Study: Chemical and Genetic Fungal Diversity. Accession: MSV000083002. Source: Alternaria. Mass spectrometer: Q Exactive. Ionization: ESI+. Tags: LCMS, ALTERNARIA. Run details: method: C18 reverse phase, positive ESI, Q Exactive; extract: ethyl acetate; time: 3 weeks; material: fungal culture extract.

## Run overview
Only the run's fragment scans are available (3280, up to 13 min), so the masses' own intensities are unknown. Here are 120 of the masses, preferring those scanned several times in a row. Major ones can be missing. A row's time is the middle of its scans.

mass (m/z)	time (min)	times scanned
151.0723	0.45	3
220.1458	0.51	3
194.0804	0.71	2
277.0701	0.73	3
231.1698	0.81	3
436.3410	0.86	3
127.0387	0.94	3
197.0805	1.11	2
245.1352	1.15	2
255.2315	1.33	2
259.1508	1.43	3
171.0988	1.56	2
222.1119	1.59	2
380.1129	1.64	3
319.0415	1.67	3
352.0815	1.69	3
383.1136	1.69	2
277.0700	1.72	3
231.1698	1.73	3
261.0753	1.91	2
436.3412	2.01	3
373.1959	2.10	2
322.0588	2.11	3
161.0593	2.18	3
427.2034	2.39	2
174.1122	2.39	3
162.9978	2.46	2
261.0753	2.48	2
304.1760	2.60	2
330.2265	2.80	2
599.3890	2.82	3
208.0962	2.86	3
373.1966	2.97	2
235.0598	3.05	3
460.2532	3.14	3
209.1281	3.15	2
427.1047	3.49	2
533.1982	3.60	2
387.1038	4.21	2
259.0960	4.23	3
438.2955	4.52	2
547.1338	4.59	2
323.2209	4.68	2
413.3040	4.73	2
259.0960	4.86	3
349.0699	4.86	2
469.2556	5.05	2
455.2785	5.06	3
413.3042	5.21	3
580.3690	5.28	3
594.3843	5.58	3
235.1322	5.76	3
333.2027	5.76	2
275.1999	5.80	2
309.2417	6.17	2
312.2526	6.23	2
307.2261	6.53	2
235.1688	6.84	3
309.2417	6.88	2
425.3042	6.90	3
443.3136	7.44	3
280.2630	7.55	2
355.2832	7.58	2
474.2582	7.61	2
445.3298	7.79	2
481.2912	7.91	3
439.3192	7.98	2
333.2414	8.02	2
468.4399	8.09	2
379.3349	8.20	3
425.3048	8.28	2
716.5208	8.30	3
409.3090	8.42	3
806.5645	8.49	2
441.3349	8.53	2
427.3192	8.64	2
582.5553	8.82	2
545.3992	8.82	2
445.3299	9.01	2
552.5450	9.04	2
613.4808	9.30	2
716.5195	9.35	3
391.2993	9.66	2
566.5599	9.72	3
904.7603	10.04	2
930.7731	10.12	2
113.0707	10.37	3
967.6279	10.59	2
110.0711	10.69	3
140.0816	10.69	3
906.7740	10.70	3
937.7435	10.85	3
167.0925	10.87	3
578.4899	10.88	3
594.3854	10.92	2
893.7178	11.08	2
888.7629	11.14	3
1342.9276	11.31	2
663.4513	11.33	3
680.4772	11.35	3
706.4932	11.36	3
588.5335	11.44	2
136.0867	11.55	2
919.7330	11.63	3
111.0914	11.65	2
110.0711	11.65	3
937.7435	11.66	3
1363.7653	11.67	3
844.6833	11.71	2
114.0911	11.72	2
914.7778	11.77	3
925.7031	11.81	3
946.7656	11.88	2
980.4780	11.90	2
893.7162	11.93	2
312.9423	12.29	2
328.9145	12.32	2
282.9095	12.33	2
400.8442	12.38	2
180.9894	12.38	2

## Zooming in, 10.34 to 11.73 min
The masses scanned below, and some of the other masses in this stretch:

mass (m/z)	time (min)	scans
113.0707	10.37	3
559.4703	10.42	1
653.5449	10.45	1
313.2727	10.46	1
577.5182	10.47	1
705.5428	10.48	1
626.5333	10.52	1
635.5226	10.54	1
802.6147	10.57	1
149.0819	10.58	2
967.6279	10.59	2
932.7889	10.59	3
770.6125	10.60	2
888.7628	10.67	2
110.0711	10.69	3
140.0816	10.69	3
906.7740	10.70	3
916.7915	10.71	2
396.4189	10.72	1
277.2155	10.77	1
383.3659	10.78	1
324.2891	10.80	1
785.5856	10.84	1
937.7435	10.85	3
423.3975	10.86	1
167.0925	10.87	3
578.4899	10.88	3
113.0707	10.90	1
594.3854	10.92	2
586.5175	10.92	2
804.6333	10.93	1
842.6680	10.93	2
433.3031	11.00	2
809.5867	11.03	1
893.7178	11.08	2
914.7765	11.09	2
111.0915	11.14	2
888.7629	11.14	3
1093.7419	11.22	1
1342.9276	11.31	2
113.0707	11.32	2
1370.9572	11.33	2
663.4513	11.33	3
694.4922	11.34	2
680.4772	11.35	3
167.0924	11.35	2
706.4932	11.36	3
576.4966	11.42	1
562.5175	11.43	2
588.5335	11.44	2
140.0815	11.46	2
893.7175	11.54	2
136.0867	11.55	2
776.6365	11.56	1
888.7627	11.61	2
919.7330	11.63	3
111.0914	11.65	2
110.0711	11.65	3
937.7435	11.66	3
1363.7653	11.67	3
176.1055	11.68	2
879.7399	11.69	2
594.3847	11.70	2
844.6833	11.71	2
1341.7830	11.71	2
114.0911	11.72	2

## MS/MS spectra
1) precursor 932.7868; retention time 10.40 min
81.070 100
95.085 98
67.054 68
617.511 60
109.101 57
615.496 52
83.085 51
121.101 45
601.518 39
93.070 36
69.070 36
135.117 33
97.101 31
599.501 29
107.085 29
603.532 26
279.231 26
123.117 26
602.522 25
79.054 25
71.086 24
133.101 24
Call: Ion formula probably C57H106NO8+.
Assigned peaks:
  617.511 C39H69O5+
  615.496 C39H67O5+
  603.532 C39H71O4+
  601.518 C39H69O4+
  599.501 C39H67O4+
  279.231 C18H31O2+
  135.117 C10H15+
  133.101 C10H13+
  123.117 C9H15+
  109.101 C8H13+
  107.085 C8H11+
  97.101 C7H13+
  95.085 C7H11+
  93.070 C7H9+
  83.085 C6H11+
  81.070 C6H9+
  79.054 C6H7+
  71.086 C5H11+
  69.070 C5H9+
  67.054 C5H7+

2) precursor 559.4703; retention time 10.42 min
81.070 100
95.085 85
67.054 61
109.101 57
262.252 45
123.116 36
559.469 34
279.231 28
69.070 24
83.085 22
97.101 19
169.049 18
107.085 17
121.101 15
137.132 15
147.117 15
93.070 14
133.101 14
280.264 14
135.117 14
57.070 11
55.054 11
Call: Ion formula probably C36H63O4+. This ion alone may not settle the call. Confidence 0.66.
Assigned peaks:
  559.469 C36H63O4+ (precursor)
  279.231 C18H31O2+
  169.049 C8H9O4+
  147.117 C11H15+
  137.132 C10H17+
  135.117 C10H15+
  133.101 C10H13+
  123.116 C9H15+
  109.101 C8H13+
  107.085 C8H11+
  97.101 C7H13+
  95.085 C7H11+
  93.070 C7H9+
  83.085 C6H11+
  81.070 C6H9+
  69.070 C5H9+
  67.054 C5H7+
  57.070 C4H9+
  55.054 C4H7+

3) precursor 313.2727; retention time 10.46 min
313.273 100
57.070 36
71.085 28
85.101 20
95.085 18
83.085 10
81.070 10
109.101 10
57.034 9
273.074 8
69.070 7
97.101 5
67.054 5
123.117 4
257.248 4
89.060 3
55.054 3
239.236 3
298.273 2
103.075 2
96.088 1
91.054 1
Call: The ion is C19H37O3+. Confidence 1.00.
Assigned peaks:
  313.273 C19H37O3+ (precursor)
  239.236 C16H31O+ (loss of C3H6O2)
  123.117 C9H15+
  109.101 C8H13+
  103.075 C5H11O2+
  97.101 C7H13+
  95.085 C7H11+
  85.101 C6H13+
  83.085 C6H11+
  81.070 C6H9+
  71.085 C5H11+
  69.070 C5H9+
  67.054 C5H7+
  57.070 C4H9+
  57.034 C3H5O+
  55.054 C4H7+

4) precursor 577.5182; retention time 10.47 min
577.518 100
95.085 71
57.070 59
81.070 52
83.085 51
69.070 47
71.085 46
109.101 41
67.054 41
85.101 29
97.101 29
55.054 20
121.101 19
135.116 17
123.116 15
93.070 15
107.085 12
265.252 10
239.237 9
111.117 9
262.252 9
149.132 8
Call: The ion is C37H69O4+. Confidence 1.00.
Assigned peaks:
  577.518 C37H69O4+ (precursor)
  265.252 C18H33O+
  239.237 C16H31O+
  149.132 C11H17+
  135.116 C10H15+
  123.116 C9H15+
  111.117 C8H15+
  109.101 C8H13+
  107.085 C8H11+
  97.101 C7H13+
  95.085 C7H11+
  93.070 C7H9+
  85.101 C6H13+
  83.085 C6H11+
  81.070 C6H9+
  71.085 C5H11+
  69.070 C5H9+
  67.054 C5H7+
  57.070 C4H9+
  55.054 C4H7+

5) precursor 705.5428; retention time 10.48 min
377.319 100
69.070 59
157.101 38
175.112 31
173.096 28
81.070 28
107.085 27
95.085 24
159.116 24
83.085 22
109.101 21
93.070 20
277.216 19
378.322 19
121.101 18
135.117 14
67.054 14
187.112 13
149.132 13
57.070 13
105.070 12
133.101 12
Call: Candidate ion formulas, none certain: C46H73O5+, score 0.69; C39H78O8P+, score 0.26. The first would be C46H72O5 as [M+H]+. Under C46H73O5+: fragment formulas: 377.319 C28H41+, 277.216 C18H29O2+, 187.112 C13H15O+, 175.112 C12H15O+, 173.096 C12H13O+, 159.116 C12H15+, 157.101 C12H13+, 149.132 C11H17+, 135.117 C10H15+, 133.101 C10H13+, 109.101 C8H13+, 107.085 C8H11+, 105.070 C8H9+, 95.085 C7H11+, 93.070 C7H9+, 83.085 C6H11+, 81.070 C6H9+, 69.070 C5H9+, 67.054 C5H7+, 57.070 C4H9+.

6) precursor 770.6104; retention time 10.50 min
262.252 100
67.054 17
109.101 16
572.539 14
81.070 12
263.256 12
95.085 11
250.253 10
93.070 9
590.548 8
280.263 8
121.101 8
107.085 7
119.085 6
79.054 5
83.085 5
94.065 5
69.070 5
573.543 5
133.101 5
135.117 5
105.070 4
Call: Likely formula C44H83NO9 ([M+H]+, ion C44H84NO9+). Confidence 0.99.
Assigned peaks:
  590.548 C38H72NO3+
  572.539 C38H70NO2+
  280.263 C18H34NO+
  262.252 C18H32N+
  250.253 C17H32N+
  135.117 C10H15+
  133.101 C10H13+
  119.085 C9H11+
  109.101 C8H13+
  107.085 C8H11+
  105.070 C8H9+
  95.085 C7H11+
  94.065 C6H8N+
  93.070 C7H9+
  83.085 C6H11+
  81.070 C6H9+
  79.054 C6H7+
  69.070 C5H9+
  67.054 C5H7+

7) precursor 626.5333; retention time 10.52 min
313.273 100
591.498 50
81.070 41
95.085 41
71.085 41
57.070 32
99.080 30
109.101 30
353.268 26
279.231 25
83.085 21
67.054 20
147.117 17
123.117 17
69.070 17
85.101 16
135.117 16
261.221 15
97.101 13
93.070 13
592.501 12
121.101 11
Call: Likely formula C37H68O6 ([M+NH4]+, ion C37H72NO6+). Confidence 0.99.
Assigned peaks:
  591.498 C37H67O5+ (loss of H2O + NH3)
  353.268 C21H37O4+
  313.273 C19H37O3+
  279.231 C18H31O2+
  261.221 C18H29O+
  147.117 C11H15+
  135.117 C10H15+
  123.117 C9H15+
  109.101 C8H13+
  99.080 C6H11O+
  97.101 C7H13+
  95.085 C7H11+
  93.070 C7H9+
  85.101 C6H13+
  83.085 C6H11+
  81.070 C6H9+
  71.085 C5H11+
  69.070 C5H9+
  67.054 C5H7+
  57.070 C4H9+

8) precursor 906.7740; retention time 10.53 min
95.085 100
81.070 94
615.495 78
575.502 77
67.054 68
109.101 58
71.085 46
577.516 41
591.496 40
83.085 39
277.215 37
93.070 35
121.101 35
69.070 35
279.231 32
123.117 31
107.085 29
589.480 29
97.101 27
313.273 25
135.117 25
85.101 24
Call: Ion formula probably C55H104NO8+.
Assigned peaks:
  591.496 C37H67O5+
  589.480 C37H65O5+
  577.516 C37H69O4+
  575.502 C37H67O4+
  313.273 C19H37O3+
  279.231 C18H31O2+
  277.215 C18H29O2+
  135.117 C10H15+
  123.117 C9H15+
  109.101 C8H13+
  107.085 C8H11+
  97.101 C7H13+
  95.085 C7H11+
  93.070 C7H9+
  85.101 C6H13+
  83.085 C6H11+
  81.070 C6H9+
  71.085 C5H11+
  69.070 C5H9+
  67.054 C5H7+

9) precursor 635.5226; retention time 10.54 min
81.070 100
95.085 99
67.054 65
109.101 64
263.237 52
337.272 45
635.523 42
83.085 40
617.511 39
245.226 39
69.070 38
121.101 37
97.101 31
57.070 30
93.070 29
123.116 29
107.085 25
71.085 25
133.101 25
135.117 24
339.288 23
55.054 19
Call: Likely formula C39H70O6 ([M+H]+, ion C39H71O6+). This ion alone may not settle the call. Confidence 0.80.
Assigned peaks:
  635.523 C39H71O6+ (precursor)
  617.511 C39H69O5+ (loss of H2O)
  339.288 C21H39O3+
  337.272 C21H37O3+
  263.237 C18H31O+
  245.226 C18H29+
  135.117 C10H15+
  133.101 C10H13+
  123.116 C9H15+
  109.101 C8H13+
  107.085 C8H11+
  97.101 C7H13+
  95.085 C7H11+
  93.070 C7H9+
  83.085 C6H11+
  81.070 C6H9+
  71.085 C5H11+
  69.070 C5H9+
  67.054 C5H7+
  57.070 C4H9+
  55.054 C4H7+

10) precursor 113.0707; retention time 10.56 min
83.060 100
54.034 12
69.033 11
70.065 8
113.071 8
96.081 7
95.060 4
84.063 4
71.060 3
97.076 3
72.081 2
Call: The ion is C5H9N2O+. Confidence 1.00.
Assigned peaks:
  113.071 C5H9N2O+ (precursor)
  83.060 C4H7N2+ (loss of CH2O)
  70.065 C4H8N+ (loss of HNCO)
  69.033 C4H5O+ (loss of CH4N2)
  54.034 C3H4N+ (loss of C2H5NO)

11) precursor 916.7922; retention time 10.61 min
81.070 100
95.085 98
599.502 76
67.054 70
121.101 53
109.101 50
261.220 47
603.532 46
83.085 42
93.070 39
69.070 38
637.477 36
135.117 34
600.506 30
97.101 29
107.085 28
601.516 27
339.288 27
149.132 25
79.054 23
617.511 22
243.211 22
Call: Ion formula probably C57H106NO7+.
Assigned peaks:
  617.511 C39H69O5+
  603.532 C39H71O4+
  601.516 C39H69O4+
  599.502 C39H67O4+
  339.288 C21H39O3+
  261.220 C18H29O+
  243.211 C18H27+
  149.132 C11H17+
  135.117 C10H15+
  109.101 C8H13+
  107.085 C8H11+
  97.101 C7H13+
  95.085 C7H11+
  93.070 C7H9+
  83.085 C6H11+
  81.070 C6H9+
  79.054 C6H7+
  69.070 C5H9+
  67.054 C5H7+

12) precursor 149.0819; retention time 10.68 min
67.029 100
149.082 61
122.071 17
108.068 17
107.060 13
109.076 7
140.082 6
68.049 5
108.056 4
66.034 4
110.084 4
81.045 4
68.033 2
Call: The ion is C7H9N4+. Confidence 1.00.
Assigned peaks:
  149.082 C7H9N4+ (precursor)
  122.071 C6H8N3+ (loss of HCN)
  109.076 C6H9N2+ (loss of CN2)
  108.068 C6H8N2+•
  108.056 C5H6N3+ (loss of C2H3N)
  107.060 C6H7N2+ (loss of CH2N2)
  68.049 C4H6N+ (loss of C3H3N3)
  67.029 C3H3N2+ (loss of C4H6N2)

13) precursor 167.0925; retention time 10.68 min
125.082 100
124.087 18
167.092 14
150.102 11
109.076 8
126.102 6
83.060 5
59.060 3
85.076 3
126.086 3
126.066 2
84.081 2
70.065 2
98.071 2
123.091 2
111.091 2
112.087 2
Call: Likely formula C7H10N4O ([M+H]+, ion C7H11N4O+). Confidence 0.94.
Assigned peaks:
  167.092 C7H11N4O+ (precursor)
  125.082 C5H9N4+ (loss of C2H2O)
  124.087 C6H10N3+ (loss of HNCO)
  109.076 C6H9N2+ (loss of CH2N2O)
  83.060 C4H7N2+ (loss of C3H4N2O)
Candidates for C7H10N4O [M+H]+, with the chance of each:
  0.06 CC(=O)Nc1nc(C)nc(C)n1 (in silico)
  0.05 CC(=O)Nc1nnc(C)c(C)n1 (in silico)
  0.04 N-[6-(methylamino)pyrimidin-4-yl]acetamide, CNc1cc(NC(C)=O)ncn1
  0.85 none of these

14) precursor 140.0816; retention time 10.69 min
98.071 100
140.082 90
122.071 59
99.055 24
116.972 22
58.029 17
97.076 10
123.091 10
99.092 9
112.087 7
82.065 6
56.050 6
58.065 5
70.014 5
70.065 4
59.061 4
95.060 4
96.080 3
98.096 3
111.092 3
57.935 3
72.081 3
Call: The ion is C6H10N3O+. Confidence 0.99.
Assigned peaks:
  140.082 C6H10N3O+ (precursor)
  122.071 C6H8N3+ (loss of H2O)
  112.087 C5H10N3+ (loss of CO)
  99.055 C4H7N2O+ (loss of C2H3N)
  98.071 C4H8N3+ (loss of C2H2O)
  97.076 C5H9N2+ (loss of HNCO)
  82.065 C5H8N+ (loss of CH2N2O)
  70.065 C4H8N+ (loss of C2H2N2O)
  58.065 C3H8N+ (loss of C3H2N2O)
  58.029 C2H4NO+ (loss of C4H6N2)
  56.050 C3H6N+ (loss of C3H4N2O)

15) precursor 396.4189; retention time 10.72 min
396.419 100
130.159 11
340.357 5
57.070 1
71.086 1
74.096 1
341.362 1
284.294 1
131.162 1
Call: Likely formula C26H53NO ([M+H]+, ion C26H54NO+). Confidence 0.99.
Assigned peaks:
  396.419 C26H54NO+ (precursor)
  340.357 C22H46NO+ (loss of C4H8)
  284.294 C18H38NO+
  130.159 C8H20N+
  74.096 C4H12N+
  71.086 C5H11+
  57.070 C4H9+
Candidates for C26H53NO [M+H]+, with the chance of each:
  0.35 N,N-dibutyloctadecanamide, CCCCCCCCCCCCCCCCCC(=O)N(CCCC)CCCC
  0.07 N,N-bis(2-methylpropyl)octadecanamide, CCCCCCCCCCCCCCCCCC(=O)N(CC(C)C)CC(C)C
  0.58 none of these

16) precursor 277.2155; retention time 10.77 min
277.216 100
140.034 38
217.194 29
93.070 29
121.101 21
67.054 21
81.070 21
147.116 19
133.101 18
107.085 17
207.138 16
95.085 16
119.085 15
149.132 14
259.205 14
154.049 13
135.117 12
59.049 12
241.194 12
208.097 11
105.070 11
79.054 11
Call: The ion is C18H29O2+. Possibly formed in the source. Confidence 1.00.
Assigned peaks:
  277.216 C18H29O2+ (precursor)
  259.205 C18H27O+ (loss of H2O)
  241.194 C18H25+ (loss of 2 H2O)
  217.194 C16H25+ (loss of C2H4O2)
  207.138 C13H19O2+ (loss of C5H10)
  149.132 C11H17+
  147.116 C11H15+
  135.117 C10H15+
  133.101 C10H13+
  119.085 C9H11+
  107.085 C8H11+
  105.070 C8H9+
  95.085 C7H11+
  93.070 C7H9+
  81.070 C6H9+
  79.054 C6H7+
  67.054 C5H7+
  59.049 C3H7O+

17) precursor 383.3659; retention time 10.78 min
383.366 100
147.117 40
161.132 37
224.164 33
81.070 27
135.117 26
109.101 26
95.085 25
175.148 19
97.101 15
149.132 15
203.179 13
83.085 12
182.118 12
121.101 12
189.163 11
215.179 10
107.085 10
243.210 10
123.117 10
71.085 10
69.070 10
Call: The ion is C28H47+. Confidence 1.00.
Assigned peaks:
  383.366 C28H47+ (precursor)
  243.210 C18H27+
  215.179 C16H23+
  203.179 C15H23+
  189.163 C14H21+
  175.148 C13H19+
  161.132 C12H17+
  149.132 C11H17+
  147.117 C11H15+
  135.117 C10H15+
  123.117 C9H15+
  109.101 C8H13+
  107.085 C8H11+
  97.101 C7H13+
  95.085 C7H11+
  83.085 C6H11+
  81.070 C6H9+
  71.085 C5H11+
  69.070 C5H9+
Candidates, with the chance of each:
  0.26 Campesterol, CC(C)C(C)CCC(C)C1CCC2C3CC=C4CC(O)CCC4(C)C3CCC12C as [M+H-H2O]+
  0.04 6alpha-hydroxycampestanol, CC(C)C(C)CCC(C)C1CCC2C3CC(O)C4CC(O)CCC4(C)C3CCC12C as [M+H-2H2O]+
  0.70 none of these

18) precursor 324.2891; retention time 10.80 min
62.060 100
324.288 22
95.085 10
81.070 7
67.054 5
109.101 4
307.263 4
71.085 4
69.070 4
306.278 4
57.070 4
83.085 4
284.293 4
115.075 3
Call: The ion is C20H38NO2+. Confidence 1.00.
Assigned peaks:
  324.288 C20H38NO2+ (precursor)
  307.263 C20H35O2+ (loss of NH3)
  109.101 C8H13+
  95.085 C7H11+
  81.070 C6H9+
  71.085 C5H11+
  69.070 C5H9+
  67.054 C5H7+
  62.060 C2H8NO+

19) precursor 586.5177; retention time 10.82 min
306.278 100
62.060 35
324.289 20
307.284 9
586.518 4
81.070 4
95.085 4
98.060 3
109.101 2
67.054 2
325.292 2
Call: The ion is C38H68NO3+. Confidence 0.92. Likely class: Fatty Acyls.
Assigned peaks:
  586.518 C38H68NO3+ (precursor)
  324.289 C20H38NO2+
  306.278 C20H36NO+
  62.060 C2H8NO+

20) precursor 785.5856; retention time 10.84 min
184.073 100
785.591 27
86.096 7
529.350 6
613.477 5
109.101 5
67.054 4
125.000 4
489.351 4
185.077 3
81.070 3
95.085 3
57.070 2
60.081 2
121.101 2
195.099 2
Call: Small ions: 109.101 C8H13+, 86.096 C5H12N+.

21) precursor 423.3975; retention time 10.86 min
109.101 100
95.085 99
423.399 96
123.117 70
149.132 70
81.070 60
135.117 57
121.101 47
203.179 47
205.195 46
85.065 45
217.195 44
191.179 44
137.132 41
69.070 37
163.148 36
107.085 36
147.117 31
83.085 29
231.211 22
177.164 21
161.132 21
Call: The ion is C31H51+. Confidence 0.92.
Assigned peaks:
  423.399 C31H51+ (precursor)
  231.211 C17H27+
  217.195 C16H25+
  205.195 C15H25+
  203.179 C15H23+
  191.179 C14H23+
  177.164 C13H21+
  163.148 C12H19+
  161.132 C12H17+
  149.132 C11H17+
  147.117 C11H15+
  137.132 C10H17+
  135.117 C10H15+
  123.117 C9H15+
  109.101 C8H13+
  107.085 C8H11+
  95.085 C7H11+
  83.085 C6H11+
  81.070 C6H9+
  69.070 C5H9+

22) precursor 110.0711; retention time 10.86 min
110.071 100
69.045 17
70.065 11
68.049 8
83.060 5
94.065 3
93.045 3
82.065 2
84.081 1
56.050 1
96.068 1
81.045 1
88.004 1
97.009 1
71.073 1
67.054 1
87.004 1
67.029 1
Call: The ion is C5H8N3+. Confidence 1.00.
Assigned peaks:
  110.071 C5H8N3+ (precursor)
  93.045 C5H5N2+ (loss of NH3)
  83.060 C4H7N2+ (loss of HCN)
  81.045 C4H5N2+ (loss of CH3N)
  70.065 C4H8N+ (loss of CN2)
  69.045 C3H5N2+ (loss of C2H3N)
  68.049 C4H6N+ (loss of CH2N2)
  56.050 C3H6N+ (loss of C2H2N2)

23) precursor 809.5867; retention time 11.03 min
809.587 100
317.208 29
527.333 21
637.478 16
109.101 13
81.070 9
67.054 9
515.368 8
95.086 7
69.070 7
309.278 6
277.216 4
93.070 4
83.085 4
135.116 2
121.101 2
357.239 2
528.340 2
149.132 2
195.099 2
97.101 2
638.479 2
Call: Small ions: 149.132 C11H17+, 135.116 C10H15+, 109.101 C8H13+, 97.101 C7H13+, 95.086 C7H11+, 93.070 C7H9+, 83.085 C6H11+, 81.070 C6H9+, 69.070 C5H9+, 67.054 C5H7+.

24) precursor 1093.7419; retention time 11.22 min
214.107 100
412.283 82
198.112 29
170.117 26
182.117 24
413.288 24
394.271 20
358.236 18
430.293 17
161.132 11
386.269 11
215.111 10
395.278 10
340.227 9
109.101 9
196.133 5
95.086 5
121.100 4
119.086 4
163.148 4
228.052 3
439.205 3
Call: Small ions: 170.117 C9H16NO2+, 161.132 C12H17+, 109.101 C8H13+.

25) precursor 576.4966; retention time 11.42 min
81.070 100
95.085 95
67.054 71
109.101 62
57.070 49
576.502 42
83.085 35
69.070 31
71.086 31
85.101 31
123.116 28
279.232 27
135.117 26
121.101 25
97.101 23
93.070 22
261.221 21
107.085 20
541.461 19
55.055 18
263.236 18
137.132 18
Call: Likely formula C36H62O4 ([M+NH4]+, ion C36H66NO4+). Confidence 0.81.
Assigned peaks:
  576.502 C36H66NO4+ (precursor)
  541.461 C36H61O3+ (loss of H2O + NH3)
  279.232 C18H31O2+
  263.236 C18H31O+
  261.221 C18H29O+
  137.132 C10H17+
  135.117 C10H15+
  123.116 C9H15+
  109.101 C8H13+
  107.085 C8H11+
  97.101 C7H13+
  95.085 C7H11+
  93.070 C7H9+
  85.101 C6H13+
  83.085 C6H11+
  81.070 C6H9+
  71.086 C5H11+
  69.070 C5H9+
  67.054 C5H7+
  57.070 C4H9+
  55.055 C4H7+

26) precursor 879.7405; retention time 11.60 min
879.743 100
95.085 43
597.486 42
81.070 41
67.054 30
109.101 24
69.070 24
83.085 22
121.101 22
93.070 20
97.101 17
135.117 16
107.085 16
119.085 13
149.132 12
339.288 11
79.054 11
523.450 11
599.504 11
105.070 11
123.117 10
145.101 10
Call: Likely formula C57H98O6 ([M+H]+, ion C57H99O6+). Confidence 0.93.
Assigned peaks:
  879.743 C57H99O6+ (precursor)
  599.504 C39H67O4+
  597.486 C39H65O4+
  523.450 C36H59O2+
  339.288 C21H39O3+
  149.132 C11H17+
  145.101 C11H13+
  135.117 C10H15+
  123.117 C9H15+
  119.085 C9H11+
  109.101 C8H13+
  107.085 C8H11+
  105.070 C8H9+
  97.101 C7H13+
  95.085 C7H11+
  93.070 C7H9+
  83.085 C6H11+
  81.070 C6H9+
  79.054 C6H7+
  69.070 C5H9+
  67.054 C5H7+

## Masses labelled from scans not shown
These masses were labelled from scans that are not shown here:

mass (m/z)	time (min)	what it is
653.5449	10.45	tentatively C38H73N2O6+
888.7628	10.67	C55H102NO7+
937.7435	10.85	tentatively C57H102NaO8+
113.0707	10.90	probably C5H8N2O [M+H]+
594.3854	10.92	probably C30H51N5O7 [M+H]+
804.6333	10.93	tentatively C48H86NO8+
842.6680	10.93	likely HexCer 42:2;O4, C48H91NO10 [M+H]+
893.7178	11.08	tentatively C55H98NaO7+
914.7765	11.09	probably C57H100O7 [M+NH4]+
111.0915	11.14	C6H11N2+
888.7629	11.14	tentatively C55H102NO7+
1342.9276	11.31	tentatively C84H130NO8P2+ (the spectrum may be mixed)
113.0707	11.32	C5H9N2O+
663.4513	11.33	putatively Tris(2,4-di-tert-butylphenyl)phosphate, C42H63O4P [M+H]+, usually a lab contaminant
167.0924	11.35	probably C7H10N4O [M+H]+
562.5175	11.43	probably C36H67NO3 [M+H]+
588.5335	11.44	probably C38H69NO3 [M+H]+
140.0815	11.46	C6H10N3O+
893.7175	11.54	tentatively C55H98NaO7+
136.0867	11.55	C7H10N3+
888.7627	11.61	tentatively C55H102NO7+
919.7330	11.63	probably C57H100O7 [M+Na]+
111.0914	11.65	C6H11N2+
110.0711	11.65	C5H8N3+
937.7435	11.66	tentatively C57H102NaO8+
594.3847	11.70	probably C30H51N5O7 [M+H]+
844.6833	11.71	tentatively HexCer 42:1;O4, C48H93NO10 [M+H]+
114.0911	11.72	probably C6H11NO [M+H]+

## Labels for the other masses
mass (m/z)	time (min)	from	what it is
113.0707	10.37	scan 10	C5H9N2O+
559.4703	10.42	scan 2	tentatively C36H63O4+
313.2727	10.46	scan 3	C19H37O3+
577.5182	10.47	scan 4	C37H69O4+
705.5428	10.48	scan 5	unassigned
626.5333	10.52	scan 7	probably C37H68O6 [M+NH4]+
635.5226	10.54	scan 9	probably C39H70O6 [M+H]+
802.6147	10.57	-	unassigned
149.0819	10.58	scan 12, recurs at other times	C7H9N4+ (perhaps background, or a peak's tail)
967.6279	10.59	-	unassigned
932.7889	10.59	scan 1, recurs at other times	tentatively C57H106NO8+ (perhaps background, or a peak's tail)
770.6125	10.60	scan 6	probably C44H83NO9 [M+H]+
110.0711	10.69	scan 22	C5H8N3+
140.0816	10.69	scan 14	C6H10N3O+
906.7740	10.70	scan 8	tentatively C55H104NO8+
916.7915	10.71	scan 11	tentatively C57H106NO7+
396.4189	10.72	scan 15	probably C26H53NO [M+H]+
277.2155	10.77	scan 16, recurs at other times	C18H29O2+ (perhaps background, or a peak's tail)
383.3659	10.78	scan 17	C28H47+
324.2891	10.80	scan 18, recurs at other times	C20H38NO2+ (perhaps background, or a peak's tail)
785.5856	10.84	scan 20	unassigned
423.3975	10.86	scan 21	C31H51+
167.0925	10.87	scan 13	probably C7H10N4O [M+H]+
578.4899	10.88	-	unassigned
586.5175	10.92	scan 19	C38H68NO3+
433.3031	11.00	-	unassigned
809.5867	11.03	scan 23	unassigned
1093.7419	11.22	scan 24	unassigned
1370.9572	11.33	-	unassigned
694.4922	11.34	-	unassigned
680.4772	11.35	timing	probably [M+NH4]+ of the molecule that gives 663.4513 (putatively Tris(2,4-di-tert-butylphenyl)phosphate), usually a lab contaminant
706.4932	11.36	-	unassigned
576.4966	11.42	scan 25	probably C36H62O4 [M+NH4]+
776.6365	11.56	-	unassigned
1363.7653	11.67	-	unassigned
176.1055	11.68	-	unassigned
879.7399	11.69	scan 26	probably C57H98O6 [M+H]+
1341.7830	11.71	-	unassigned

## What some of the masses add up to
- At 11.33 min, 2 masses probably come from one molecule, putatively Tris(2,4-di-tert-butylphenyl)phosphate (C42H63O4P), usually a lab contaminant: 663.4513 [M+H]+ and 680.4772 [M+NH4]+.